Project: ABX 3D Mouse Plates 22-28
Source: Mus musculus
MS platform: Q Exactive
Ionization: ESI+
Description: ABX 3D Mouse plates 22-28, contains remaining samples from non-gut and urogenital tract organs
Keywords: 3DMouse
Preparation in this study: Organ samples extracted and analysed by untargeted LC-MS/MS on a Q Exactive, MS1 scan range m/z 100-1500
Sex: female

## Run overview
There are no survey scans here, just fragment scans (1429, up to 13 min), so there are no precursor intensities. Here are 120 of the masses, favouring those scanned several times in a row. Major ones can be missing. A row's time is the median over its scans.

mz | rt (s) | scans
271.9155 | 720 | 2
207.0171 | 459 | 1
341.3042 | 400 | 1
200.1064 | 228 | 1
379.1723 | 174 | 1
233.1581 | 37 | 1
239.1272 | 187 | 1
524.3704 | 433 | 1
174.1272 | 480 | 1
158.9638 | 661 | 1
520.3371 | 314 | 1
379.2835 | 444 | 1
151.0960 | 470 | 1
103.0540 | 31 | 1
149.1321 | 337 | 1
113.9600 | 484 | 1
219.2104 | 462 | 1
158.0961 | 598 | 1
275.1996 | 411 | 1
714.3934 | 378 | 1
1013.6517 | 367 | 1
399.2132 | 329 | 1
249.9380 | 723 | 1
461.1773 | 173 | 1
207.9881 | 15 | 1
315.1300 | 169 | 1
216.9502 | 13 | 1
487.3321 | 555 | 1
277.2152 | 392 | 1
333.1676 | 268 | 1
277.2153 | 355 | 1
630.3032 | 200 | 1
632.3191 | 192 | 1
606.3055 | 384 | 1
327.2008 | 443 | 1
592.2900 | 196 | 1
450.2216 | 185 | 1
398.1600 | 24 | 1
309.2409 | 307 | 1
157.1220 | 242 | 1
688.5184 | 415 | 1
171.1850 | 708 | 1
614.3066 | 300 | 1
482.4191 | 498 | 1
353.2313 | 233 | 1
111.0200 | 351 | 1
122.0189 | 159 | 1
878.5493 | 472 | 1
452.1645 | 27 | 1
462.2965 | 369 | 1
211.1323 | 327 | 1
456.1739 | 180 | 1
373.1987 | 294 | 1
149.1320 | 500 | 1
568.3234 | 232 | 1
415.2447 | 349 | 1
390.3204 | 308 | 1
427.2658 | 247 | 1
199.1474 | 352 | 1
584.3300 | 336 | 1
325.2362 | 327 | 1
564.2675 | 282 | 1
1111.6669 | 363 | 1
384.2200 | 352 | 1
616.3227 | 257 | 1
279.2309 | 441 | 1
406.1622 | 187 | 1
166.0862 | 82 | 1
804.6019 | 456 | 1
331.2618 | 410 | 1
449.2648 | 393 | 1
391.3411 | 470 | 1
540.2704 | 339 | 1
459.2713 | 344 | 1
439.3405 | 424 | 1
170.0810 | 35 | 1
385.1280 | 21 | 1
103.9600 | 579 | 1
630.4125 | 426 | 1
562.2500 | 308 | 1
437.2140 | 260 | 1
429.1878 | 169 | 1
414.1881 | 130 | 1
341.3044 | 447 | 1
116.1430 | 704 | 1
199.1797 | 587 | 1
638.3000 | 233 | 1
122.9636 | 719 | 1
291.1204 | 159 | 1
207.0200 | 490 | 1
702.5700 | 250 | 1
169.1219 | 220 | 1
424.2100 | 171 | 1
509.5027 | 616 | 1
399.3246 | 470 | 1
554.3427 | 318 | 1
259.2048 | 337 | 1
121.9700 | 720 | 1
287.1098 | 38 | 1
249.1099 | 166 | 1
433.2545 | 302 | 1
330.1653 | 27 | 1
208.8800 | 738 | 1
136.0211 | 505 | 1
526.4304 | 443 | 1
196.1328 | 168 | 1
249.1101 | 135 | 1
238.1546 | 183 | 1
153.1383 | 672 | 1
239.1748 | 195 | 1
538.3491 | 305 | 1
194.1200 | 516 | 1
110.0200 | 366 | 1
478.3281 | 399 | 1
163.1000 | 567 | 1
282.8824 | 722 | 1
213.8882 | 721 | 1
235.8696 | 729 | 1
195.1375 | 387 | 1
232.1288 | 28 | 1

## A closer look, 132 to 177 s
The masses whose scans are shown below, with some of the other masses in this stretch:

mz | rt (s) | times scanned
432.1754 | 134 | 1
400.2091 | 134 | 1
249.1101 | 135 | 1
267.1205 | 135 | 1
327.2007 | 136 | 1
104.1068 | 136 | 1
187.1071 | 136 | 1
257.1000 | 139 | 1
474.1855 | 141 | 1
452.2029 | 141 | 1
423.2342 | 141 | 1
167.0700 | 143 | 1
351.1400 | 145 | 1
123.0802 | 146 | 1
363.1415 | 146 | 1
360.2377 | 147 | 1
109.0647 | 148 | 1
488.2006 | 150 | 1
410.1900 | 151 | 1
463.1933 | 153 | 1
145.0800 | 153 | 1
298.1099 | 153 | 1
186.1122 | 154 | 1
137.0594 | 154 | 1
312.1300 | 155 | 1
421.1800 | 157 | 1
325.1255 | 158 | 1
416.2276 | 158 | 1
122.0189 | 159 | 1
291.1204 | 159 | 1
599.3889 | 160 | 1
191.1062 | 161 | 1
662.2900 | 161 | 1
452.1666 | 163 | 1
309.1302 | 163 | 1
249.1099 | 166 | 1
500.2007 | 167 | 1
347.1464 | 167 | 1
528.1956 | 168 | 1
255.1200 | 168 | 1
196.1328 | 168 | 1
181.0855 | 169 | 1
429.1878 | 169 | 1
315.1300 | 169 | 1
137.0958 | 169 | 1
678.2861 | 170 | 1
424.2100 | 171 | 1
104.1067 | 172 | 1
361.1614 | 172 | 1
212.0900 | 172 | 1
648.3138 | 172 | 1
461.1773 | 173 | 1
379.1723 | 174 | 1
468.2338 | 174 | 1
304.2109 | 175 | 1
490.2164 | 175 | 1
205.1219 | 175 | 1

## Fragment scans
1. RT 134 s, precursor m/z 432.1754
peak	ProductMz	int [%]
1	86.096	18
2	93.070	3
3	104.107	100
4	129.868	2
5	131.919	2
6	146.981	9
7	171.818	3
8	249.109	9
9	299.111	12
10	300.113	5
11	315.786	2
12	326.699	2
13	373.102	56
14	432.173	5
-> Best ion formula, uncertain: C21H26N3O7+. This ion alone may not settle the call. Confidence 0.56.
Fragment ions:
86.096: C5H12N+
104.107: C5H14NO+
373.102: C18H17N2O7+ (C3H9N lost)
432.173: precursor

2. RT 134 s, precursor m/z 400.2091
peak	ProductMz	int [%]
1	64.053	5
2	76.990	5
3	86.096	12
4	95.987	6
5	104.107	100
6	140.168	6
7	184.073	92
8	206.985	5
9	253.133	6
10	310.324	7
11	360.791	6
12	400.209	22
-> A weak lead: LPC 8:0;O, C16H34NO8P, [M+H]+. Confidence 0.60.
Fragment ions:
86.096: C5H12N+
104.107: C5H14NO+
184.073: C5H15NO4P+
400.209: precursor

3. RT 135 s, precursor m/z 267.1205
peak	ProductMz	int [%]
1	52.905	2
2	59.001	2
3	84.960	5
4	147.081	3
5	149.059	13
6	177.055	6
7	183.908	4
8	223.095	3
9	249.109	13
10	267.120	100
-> Best ion formula, uncertain: C12H20NaO5+. Confidence 0.67.
Fragment ions:
147.081: C10H11O+
149.059: C9H9O2+
249.109: C12H18NaO4+ (H2O lost)
267.120: precursor

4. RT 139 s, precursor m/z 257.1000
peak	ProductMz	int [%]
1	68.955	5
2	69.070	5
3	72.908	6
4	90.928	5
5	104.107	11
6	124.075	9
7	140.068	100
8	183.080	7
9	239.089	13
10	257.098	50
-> Tentative formulas, best first: C11H14N4NaO2+, score 0.17. Losses from the precursor: H2O to 239.089. Small ions: 104.107 C5H14NO+, 69.070 C5H9+.

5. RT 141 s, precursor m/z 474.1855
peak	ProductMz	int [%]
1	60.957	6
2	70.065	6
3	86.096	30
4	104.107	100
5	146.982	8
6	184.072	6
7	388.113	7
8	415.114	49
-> Tentative formulas, best first: C23H28N3O8+, score 0.57. The first would be C23H27N3O8 as [M+H]+. If C23H28N3O8+: fragments: 415.114 C20H19N2O8+, 388.113 C18H18N3O7+, 184.072 C7H10N3O3+, 104.107 C5H14NO+, 86.096 C5H12N+, 70.065 C4H8N+. Losses from the precursor: C3H9N to 415.114.

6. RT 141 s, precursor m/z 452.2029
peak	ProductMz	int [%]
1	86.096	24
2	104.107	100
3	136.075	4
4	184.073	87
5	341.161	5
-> Best ion formula, uncertain: C19H35NO9P+. Confidence 0.60. Class: Glycerophospholipids.
Fragment ions:
86.096: C5H12N+
104.107: C5H14NO+
136.075: C8H10NO+
184.073: C5H15NO4P+

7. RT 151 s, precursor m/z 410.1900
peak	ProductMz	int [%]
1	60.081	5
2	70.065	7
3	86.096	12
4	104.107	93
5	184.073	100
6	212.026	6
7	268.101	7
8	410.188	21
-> A weak lead: LPC 9:1;O2, C17H34NO9P, [M+H-H2O]+. Confidence 0.57.
Fragment ions:
60.081: C3H10N+
70.065: C4H8N+
86.096: C5H12N+
104.107: C5H14NO+
184.073: C5H15NO4P+
410.188: precursor

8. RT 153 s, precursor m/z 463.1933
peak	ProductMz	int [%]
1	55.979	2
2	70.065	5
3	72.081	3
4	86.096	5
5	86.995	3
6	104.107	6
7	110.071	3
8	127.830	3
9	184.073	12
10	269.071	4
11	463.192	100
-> Small ions: 104.107 C5H14NO+, 86.096 C5H12N+, 72.081 C4H10N+, 70.065 C4H8N+.

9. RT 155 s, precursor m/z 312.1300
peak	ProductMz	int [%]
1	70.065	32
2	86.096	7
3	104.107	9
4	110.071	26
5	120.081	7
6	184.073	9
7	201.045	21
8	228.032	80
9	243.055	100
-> Small ions: 120.081 C8H10N+, 110.071 C5H8N3+, 104.107 C5H14NO+, 86.096 C5H12N+, 70.065 C4H8N+.

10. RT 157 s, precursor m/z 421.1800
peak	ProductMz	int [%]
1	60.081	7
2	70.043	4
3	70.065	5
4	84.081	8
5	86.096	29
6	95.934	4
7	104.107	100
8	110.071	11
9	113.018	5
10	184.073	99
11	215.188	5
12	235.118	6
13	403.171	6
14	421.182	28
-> Small ions: 110.071 C5H8N3+, 104.107 C5H14NO+, 86.096 C5H12N+, 84.081 C5H10N+, 70.065 C4H8N+, 60.081 C3H10N+.

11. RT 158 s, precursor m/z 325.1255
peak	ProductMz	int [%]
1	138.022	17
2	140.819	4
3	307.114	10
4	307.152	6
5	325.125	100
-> Best ion formula, uncertain: C14H22NaO7+. This ion alone may not settle the call.

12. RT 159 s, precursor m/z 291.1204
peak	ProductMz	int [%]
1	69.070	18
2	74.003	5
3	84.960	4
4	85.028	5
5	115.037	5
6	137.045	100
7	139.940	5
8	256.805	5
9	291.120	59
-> Small ions: 137.045 C5H5N4O+, 85.028 C4H5O2+, 69.070 C5H9+.

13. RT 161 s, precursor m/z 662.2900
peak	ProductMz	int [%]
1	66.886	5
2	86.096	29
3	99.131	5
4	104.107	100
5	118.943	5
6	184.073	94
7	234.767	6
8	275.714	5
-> Tentative formulas, best first: C35H45NNaO10+, score 0.14. Small ions: 104.107 C5H14NO+, 86.096 C5H12N+.

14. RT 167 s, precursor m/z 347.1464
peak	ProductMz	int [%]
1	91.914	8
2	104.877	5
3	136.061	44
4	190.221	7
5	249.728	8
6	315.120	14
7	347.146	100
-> Losses from the precursor: CH4O to 315.120. Small ions: 136.061 C5H6N5+.

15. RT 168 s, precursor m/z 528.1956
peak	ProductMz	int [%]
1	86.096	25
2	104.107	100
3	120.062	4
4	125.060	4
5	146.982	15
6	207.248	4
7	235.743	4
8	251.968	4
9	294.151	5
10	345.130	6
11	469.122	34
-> Tentative formulas, best first: C22H36NNaO10P+, score 0.37. Losses from the precursor: C3H9N to 469.122. Small ions: 104.107 C5H14NO+, 86.096 C5H12N+.

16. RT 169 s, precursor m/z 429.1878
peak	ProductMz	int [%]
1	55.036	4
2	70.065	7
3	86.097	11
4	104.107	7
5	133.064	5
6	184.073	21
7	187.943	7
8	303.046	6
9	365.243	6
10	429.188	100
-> Small ions: 104.107 C5H14NO+, 86.097 C5H12N+, 70.065 C4H8N+.

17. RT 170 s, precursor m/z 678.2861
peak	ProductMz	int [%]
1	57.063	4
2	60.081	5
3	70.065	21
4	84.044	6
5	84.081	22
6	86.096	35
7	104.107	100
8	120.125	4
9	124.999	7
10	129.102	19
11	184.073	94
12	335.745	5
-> Small ions: 129.102 C6H13N2O+, 104.107 C5H14NO+, 86.096 C5H12N+, 84.081 C5H10N+, 84.044 C4H6NO+, 70.065 C4H8N+.

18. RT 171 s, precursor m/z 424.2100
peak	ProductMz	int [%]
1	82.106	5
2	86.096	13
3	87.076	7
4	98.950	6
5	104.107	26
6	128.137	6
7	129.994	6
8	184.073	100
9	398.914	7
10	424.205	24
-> Likely formula C18H34NO8P ([M+H]+, ion C18H35NO8P+). Confidence 0.88. Class: Glycerophospholipids.
Fragment ions:
86.096: C5H12N+
104.107: C5H14NO+
184.073: C5H15NO4P+
424.205: precursor

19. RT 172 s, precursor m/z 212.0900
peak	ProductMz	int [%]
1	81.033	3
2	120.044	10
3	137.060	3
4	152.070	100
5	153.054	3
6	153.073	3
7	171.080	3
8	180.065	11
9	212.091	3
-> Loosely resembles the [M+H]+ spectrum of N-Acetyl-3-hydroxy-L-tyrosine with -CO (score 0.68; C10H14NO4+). Losses from the precursor: CH4O to 180.065, C2H4O2 to 152.070. Small ions: 152.070 C8H10NO2+.

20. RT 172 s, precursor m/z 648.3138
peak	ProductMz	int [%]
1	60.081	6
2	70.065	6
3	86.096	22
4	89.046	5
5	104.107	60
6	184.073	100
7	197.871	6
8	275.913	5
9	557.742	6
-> Tentative formulas, best first: C37H46NO9+, score 0.17. Small ions: 104.107 C5H14NO+, 86.096 C5H12N+, 70.065 C4H8N+, 60.081 C3H10N+.

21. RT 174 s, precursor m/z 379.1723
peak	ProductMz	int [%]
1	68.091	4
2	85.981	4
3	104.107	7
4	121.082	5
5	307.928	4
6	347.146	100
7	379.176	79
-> Losses from the precursor: CH4O to 347.146. Small ions: 104.107 C5H14NO+.

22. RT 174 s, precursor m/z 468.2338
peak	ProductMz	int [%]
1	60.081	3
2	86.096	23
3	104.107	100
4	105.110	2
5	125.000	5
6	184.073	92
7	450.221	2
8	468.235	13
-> A weak lead: LPC 12:2;O2, C20H38NO9P, [M+H]+. Confidence 0.75.
Fragment ions:
86.096: C5H12N+
104.107: C5H14NO+
125.000: C2H6O4P+
184.073: C5H15NO4P+
468.235: precursor

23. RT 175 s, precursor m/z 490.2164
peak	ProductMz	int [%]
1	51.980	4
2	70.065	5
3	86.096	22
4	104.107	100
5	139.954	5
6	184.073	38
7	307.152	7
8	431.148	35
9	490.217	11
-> Elutes with scan 22, and together they fit one molecule, C20H38NO9P, as [M+H]+ there and [M+Na]+ here. A weak lead: LPC 12:2;O2, C20H38NO9P, [M+Na]+. Confidence 0.62.
Fragment ions:
70.065: C4H8N+
86.096: C5H12N+
104.107: C5H14NO+
307.152: C17H23O5+
490.217: precursor

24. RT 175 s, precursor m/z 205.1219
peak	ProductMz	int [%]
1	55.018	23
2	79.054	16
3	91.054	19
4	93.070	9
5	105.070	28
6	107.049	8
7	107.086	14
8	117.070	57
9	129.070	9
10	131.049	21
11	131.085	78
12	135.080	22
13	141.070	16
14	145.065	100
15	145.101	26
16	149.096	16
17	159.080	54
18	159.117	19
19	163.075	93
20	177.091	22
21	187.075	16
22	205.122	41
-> The ion is C13H17O2+. Confidence 1.00.
Fragment ions:
55.018: C3H3O+
79.054: C6H7+
91.054: C7H7+
93.070: C7H9+
105.070: C8H9+
107.049: C7H7O+ (C6H10O lost)
107.086: C8H11+ (C5H6O2 lost)
117.070: C9H9+ (C4H8O2 lost)
129.070: C10H9+ (C3H8O2 lost)
131.049: C9H7O+ (C4H10O lost)
131.085: C10H11+ (C3H6O2 lost)
135.080: C9H11O+ (C4H6O lost)
141.070: C11H9+
145.065: C10H9O+ (C3H8O lost)
145.101: C11H13+ (C2H4O2 lost)
149.096: C10H13O+ (C3H4O lost)
159.080: C11H11O+ (C2H6O lost)
159.117: C12H15+ (CH2O2 lost)
163.075: C10H11O2+ (C3H6 lost)
177.091: C11H13O2+ (C2H4 lost)
205.122: precursor

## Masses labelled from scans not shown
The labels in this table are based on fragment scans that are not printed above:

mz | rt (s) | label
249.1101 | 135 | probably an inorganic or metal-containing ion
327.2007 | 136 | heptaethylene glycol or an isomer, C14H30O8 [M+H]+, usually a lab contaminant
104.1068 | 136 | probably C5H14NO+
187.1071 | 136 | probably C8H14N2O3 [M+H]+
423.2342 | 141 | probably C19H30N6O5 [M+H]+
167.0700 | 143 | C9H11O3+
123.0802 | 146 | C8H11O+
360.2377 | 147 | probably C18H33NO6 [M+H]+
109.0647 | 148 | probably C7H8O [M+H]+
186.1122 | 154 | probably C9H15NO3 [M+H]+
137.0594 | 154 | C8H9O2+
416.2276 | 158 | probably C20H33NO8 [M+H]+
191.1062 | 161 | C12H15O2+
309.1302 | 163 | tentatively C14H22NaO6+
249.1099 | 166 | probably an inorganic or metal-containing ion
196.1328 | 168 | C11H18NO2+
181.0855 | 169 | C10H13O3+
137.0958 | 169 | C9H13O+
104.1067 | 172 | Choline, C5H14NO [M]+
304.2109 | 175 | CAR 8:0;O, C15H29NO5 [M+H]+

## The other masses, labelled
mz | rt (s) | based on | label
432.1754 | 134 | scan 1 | tentatively C21H26N3O7+
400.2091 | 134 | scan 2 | tentatively LPC 8:0;O, C16H34NO8P [M+H]+
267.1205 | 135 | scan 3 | tentatively C12H20NaO5+
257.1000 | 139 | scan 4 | not assigned
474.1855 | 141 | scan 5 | not assigned
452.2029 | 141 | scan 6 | tentatively C19H35NO9P+
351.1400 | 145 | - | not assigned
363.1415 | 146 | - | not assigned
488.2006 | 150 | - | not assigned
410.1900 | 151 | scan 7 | tentatively LPC 9:1;O2, C17H34NO9P [M+H-H2O]+
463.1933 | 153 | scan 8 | not assigned
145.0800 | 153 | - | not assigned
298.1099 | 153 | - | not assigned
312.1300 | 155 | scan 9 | not assigned
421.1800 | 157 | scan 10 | not assigned
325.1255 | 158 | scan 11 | tentatively C14H22NaO7+
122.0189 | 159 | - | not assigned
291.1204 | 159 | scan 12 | not assigned
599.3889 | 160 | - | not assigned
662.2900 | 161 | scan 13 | not assigned
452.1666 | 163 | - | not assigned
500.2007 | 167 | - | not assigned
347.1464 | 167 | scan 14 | not assigned
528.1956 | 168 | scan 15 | not assigned
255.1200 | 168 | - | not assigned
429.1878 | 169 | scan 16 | not assigned
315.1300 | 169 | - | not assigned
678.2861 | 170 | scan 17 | not assigned
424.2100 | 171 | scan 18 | probably C18H34NO8P [M+H]+
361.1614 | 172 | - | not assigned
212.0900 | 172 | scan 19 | not assigned
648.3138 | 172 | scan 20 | not assigned
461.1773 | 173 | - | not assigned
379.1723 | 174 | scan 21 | not assigned
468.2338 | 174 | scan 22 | tentatively LPC 12:2;O2, C20H38NO9P [M+H]+
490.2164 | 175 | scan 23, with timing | probably [M+Na]+ of the molecule that gives 468.2338 (tentatively LPC 12:2;O2)
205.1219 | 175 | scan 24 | C13H17O2+

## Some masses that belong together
- At 174 s, 2 masses probably come from one molecule, tentatively LPC 12:2;O2 (C20H38NO9P): 468.2338 [M+H]+ and 490.2164 [M+Na]+.